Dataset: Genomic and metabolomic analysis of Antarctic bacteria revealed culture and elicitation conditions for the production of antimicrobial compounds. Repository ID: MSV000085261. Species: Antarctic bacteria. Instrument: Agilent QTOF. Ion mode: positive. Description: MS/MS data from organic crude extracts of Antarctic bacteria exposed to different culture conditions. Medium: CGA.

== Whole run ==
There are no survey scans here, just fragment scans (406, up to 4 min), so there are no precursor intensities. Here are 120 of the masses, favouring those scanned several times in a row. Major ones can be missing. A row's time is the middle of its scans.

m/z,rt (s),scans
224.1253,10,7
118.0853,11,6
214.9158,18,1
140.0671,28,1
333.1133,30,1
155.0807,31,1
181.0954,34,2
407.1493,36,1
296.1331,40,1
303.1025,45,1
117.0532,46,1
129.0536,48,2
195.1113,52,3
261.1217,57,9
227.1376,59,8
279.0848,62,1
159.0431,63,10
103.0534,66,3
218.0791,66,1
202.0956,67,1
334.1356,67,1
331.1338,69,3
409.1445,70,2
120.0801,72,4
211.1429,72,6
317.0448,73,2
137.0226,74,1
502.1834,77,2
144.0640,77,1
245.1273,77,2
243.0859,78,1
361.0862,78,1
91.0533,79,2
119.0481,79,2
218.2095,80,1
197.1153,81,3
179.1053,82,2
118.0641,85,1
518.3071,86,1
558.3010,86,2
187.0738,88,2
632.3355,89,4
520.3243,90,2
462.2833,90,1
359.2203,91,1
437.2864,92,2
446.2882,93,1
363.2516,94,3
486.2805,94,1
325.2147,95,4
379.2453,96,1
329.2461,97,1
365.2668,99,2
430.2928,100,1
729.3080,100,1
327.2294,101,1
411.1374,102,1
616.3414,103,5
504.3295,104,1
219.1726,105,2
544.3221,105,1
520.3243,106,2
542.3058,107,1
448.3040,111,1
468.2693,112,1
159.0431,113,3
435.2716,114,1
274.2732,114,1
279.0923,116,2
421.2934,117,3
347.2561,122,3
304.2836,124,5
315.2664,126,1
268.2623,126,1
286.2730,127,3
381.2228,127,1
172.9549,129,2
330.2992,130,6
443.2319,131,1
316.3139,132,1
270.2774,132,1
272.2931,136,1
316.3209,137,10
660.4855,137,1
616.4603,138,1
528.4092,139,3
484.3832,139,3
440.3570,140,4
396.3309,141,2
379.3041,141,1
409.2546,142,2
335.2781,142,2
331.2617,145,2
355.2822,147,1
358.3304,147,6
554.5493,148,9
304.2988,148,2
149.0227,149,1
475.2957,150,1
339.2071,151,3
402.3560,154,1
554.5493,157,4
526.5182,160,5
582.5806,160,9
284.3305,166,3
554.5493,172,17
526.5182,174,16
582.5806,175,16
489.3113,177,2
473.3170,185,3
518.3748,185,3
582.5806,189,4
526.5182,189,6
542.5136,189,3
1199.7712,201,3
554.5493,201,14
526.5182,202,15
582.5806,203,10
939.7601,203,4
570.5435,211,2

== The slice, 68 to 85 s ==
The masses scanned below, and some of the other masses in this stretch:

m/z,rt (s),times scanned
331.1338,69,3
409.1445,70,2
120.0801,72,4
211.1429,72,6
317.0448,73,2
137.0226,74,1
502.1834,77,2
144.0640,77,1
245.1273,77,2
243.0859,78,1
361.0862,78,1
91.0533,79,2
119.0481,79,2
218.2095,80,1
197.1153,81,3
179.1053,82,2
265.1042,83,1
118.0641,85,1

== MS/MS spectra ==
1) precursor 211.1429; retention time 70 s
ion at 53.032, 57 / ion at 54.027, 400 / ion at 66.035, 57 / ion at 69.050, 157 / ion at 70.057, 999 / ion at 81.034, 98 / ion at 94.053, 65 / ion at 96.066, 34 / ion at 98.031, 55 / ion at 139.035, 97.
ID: Tentative composition C11H19N2O2+. This scan alone may not settle the call. Much of the strong signal is not assigned to this ion.

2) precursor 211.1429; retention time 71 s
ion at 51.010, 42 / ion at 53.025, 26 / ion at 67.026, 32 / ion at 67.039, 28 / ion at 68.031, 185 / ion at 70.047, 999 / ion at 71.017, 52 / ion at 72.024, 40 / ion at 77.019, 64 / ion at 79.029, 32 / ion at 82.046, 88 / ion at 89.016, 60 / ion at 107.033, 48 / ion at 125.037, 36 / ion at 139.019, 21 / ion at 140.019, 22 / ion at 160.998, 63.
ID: Tentative composition C11H19N2O2+. This scan alone may not settle the call. Much of the strong signal is not assigned to this ion.

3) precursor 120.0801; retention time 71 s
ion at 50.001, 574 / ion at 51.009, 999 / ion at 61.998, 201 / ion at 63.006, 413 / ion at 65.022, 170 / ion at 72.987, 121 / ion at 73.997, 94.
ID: Composition C8H10N+; not identified further.
Fragment ions: 50.001 = C3N+ (loss of C5H10)

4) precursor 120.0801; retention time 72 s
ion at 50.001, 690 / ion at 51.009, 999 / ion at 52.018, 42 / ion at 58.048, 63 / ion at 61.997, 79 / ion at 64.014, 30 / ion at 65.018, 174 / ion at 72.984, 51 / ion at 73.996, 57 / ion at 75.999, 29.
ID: Composition C8H10N+; not identified further. This scan alone may not settle the call.
Fragment ions: 52.018 = C3H2N+ (loss of C5H8)

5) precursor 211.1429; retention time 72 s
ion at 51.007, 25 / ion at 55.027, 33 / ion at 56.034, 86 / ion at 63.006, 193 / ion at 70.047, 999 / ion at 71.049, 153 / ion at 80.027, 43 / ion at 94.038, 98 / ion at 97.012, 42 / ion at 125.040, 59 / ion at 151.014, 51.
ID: Tentative composition C11H19N2O2+. Much of the strong signal is not assigned to this ion.

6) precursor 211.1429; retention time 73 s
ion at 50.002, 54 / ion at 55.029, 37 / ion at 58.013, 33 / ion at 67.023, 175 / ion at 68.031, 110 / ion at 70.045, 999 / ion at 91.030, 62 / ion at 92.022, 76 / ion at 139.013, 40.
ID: Tentative composition C11H19N2O2+. This scan alone may not settle the call. Much of the strong signal is not assigned to this ion.

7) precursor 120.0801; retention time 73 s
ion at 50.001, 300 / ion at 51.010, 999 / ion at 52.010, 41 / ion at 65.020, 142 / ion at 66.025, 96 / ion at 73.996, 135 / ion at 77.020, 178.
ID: Composition C8H10N+; not identified further.
Fragment ions: 50.001 = C3N+ (loss of C5H10)

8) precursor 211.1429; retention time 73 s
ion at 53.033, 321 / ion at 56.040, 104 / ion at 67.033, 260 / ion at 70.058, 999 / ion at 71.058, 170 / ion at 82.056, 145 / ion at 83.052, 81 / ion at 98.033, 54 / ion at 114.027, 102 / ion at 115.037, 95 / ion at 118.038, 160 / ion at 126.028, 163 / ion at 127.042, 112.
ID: Composition C11H19N2O2+; not identified further. This scan alone may not settle the call. Much of the strong signal is not assigned to this ion.

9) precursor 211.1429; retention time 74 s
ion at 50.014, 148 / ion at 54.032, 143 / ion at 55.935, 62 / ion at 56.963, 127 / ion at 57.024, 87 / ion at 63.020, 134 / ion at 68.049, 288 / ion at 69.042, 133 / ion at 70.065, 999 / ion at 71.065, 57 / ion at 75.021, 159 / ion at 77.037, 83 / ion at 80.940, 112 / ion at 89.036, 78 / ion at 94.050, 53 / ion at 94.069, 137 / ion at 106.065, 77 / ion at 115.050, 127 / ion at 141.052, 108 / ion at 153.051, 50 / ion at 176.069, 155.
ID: Likely formula C11H18N2O2 ([M+H]+, ion C11H19N2O2+).
Fragment ions: 115.050 = C4H7N2O2+ (loss of C7H12); 106.065 = C7H8N+; 77.037 = C6H5+; 70.065 = C4H8N+; 68.049 = C4H6N+; 54.032 = C3H4N+

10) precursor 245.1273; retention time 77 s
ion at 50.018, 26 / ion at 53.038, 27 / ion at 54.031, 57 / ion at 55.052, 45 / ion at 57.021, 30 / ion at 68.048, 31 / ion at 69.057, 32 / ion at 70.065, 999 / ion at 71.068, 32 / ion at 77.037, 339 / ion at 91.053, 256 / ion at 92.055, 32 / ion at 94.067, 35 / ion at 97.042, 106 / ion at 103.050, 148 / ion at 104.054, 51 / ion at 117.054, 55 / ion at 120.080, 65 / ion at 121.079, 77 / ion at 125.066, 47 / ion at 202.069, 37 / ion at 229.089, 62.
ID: Likely formula C14H16N2O2 ([M+H]+, ion C14H17N2O2+). This scan alone may not settle the call.
Fragment ions: 120.080 = C8H10N+; 103.050 = C3H7N2O2+; 91.053 = C7H7+; 70.065 = C4H8N+

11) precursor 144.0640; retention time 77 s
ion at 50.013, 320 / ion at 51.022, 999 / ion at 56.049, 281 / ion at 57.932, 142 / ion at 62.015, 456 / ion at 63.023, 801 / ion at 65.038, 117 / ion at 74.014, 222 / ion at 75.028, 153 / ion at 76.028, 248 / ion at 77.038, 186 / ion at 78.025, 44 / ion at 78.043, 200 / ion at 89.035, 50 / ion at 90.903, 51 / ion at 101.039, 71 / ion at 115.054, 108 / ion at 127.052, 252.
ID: Tentative composition C6H10NO3+.
Fragment ions: 65.038 = C5H5+ (loss of CH5NO3); 63.023 = C5H3+; 56.049 = C3H6N+ (loss of C3H4O3); 51.022 = C4H3+ (loss of C2H7NO3)

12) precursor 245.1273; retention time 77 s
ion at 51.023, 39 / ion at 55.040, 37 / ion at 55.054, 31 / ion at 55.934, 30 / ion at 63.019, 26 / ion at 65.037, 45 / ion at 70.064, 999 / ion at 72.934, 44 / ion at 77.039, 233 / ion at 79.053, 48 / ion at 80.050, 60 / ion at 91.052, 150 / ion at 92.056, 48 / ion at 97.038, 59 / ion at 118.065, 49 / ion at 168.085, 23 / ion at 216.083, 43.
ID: Tentatively cyclo(L-Phe-D-Pro), O=C1NC(Cc2ccccc2)C(=O)N2CCCC12 or a related isomer (C14H16N2O2, [M+H]+).
Fragment ions: 118.065 = C8H8N+; 97.038 = C4H5N2O+; 80.050 = C5H6N+; 79.053 = C6H7+; 77.039 = C6H5+; 70.064 = C4H8N+; 65.037 = C5H5+

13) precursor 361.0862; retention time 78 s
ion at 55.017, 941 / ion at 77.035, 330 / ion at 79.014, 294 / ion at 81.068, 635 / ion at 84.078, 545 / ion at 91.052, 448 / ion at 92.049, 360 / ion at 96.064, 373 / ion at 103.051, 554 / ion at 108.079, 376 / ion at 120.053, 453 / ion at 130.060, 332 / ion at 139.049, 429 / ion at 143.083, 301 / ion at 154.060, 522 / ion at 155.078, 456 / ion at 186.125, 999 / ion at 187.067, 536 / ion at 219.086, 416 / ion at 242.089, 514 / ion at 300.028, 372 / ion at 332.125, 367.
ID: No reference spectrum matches. No confident formula. Low-mass fragments fit 55.017 C3H3O+.

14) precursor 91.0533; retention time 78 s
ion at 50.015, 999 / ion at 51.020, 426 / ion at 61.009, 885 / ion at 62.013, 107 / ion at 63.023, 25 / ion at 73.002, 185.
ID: Composition C7H7+; not identified further. This scan alone may not settle the call. Much of the strong signal is not assigned to this ion.

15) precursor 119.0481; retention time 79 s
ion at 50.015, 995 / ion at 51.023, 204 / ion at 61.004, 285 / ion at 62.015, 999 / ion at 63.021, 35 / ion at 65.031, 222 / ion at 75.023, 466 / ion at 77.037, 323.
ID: Composition C8H7O+; not identified further.
Fragment ions: 77.037 = C6H5+ (loss of C2H2O); 51.023 = C4H3+ (loss of C4H4O)

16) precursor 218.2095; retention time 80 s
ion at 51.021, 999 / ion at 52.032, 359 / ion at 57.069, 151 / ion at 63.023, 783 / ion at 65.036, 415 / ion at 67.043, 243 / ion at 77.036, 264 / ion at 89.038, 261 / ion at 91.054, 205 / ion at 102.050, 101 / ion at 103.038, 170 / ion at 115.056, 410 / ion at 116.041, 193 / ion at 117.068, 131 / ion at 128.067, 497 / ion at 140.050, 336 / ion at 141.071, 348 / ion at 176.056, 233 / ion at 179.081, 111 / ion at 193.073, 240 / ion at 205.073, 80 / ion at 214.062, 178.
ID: Tentative composition C12H28NO2+. This scan alone may not settle the call.

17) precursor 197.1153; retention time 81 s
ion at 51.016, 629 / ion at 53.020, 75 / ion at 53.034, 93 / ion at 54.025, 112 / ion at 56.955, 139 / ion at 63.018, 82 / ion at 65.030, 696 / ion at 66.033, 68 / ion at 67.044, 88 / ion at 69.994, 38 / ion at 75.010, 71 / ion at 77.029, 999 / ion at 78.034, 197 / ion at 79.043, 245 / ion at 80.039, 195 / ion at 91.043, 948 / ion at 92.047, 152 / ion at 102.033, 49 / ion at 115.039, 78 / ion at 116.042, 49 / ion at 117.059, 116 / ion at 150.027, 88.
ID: Composition C11H17O3+; not identified further. This scan alone may not settle the call. Much of the strong signal is not assigned to this ion.

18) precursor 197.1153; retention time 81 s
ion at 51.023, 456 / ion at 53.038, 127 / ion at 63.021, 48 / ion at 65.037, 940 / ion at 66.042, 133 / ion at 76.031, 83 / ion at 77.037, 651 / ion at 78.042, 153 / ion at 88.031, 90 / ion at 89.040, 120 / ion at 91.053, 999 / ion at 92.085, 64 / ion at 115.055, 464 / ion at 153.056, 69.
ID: Likely formula C11H16O3 ([M+H]+, ion C11H17O3+).
Fragment ions: 115.055 = C9H7+; 91.053 = C7H7+; 77.037 = C6H5+; 65.037 = C5H5+; 53.038 = C4H5+; 51.023 = C4H3+

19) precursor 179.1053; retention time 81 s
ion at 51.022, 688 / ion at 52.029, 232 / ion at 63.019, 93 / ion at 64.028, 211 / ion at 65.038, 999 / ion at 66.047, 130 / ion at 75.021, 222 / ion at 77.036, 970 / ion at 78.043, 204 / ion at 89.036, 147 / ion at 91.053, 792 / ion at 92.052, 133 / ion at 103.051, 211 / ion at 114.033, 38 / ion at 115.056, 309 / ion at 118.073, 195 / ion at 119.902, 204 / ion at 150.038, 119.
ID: Likely formula C11H14O2 ([M+H]+, ion C11H15O2+). This scan alone may not settle the call.
Fragment ions: 91.053 = C7H7+ (loss of C4H8O2); 65.038 = C5H5+; 51.022 = C4H3+

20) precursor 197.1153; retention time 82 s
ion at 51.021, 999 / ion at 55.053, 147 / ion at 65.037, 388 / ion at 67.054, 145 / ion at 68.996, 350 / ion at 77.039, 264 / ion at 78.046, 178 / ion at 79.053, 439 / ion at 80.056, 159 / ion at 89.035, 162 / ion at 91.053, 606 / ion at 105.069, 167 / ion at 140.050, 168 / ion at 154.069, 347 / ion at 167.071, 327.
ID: Likely formula C11H16O3 ([M+H]+, ion C11H17O3+). This scan alone may not settle the call.
Fragment ions: 167.071 = C9H11O3+ (loss of C2H6); 105.069 = C8H9+ (loss of C3H8O3); 91.053 = C7H7+; 79.053 = C6H7+; 77.039 = C6H5+; 68.996 = C3HO2+; 67.054 = C5H7+; 65.037 = C5H5+; 55.053 = C4H7+; 51.021 = C4H3+

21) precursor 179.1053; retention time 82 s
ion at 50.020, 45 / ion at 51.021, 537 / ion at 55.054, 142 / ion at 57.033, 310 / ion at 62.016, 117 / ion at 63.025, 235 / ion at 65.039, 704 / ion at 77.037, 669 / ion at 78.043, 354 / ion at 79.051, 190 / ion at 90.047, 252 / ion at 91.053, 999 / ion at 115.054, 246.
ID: Composition C11H15O2+; not identified further.
Fragment ions: 115.054 = C9H7+; 91.053 = C7H7+ (loss of C4H8O2); 77.037 = C6H5+; 65.039 = C5H5+; 57.033 = C3H5O+; 55.054 = C4H7+

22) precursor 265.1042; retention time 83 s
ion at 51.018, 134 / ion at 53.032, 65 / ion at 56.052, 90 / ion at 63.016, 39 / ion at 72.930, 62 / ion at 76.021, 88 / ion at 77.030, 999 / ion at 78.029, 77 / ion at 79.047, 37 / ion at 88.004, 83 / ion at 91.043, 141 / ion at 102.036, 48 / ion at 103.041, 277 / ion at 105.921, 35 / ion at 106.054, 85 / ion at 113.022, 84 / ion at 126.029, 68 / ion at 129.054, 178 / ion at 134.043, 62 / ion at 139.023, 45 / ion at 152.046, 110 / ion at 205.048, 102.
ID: Tentative composition C14H17O5+. This scan alone may not settle the call. Much of the strong signal is not assigned to this ion.

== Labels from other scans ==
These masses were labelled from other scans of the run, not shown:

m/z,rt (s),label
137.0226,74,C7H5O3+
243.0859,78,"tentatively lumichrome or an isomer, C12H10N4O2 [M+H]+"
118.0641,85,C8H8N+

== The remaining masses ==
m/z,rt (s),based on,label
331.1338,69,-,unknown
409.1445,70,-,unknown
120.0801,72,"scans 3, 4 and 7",C8H10N+
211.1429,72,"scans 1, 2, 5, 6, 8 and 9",probably C11H18N2O2 [M+H]+
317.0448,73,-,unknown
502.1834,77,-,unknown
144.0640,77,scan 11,tentatively C6H10NO3+
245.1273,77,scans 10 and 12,"tentatively cyclo(L-Phe-D-Pro) or an isomer, C14H16N2O2 [M+H]+"
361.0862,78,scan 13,unknown
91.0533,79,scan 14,probably C7H7+ (the spectrum may be mixed)
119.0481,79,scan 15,C8H7O+
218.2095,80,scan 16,tentatively C12H28NO2+
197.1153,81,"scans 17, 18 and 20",probably C11H16O3 [M+H]+
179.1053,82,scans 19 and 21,probably C11H14O2 [M+H]+
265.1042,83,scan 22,tentatively C14H17O5+ (the spectrum may be mixed)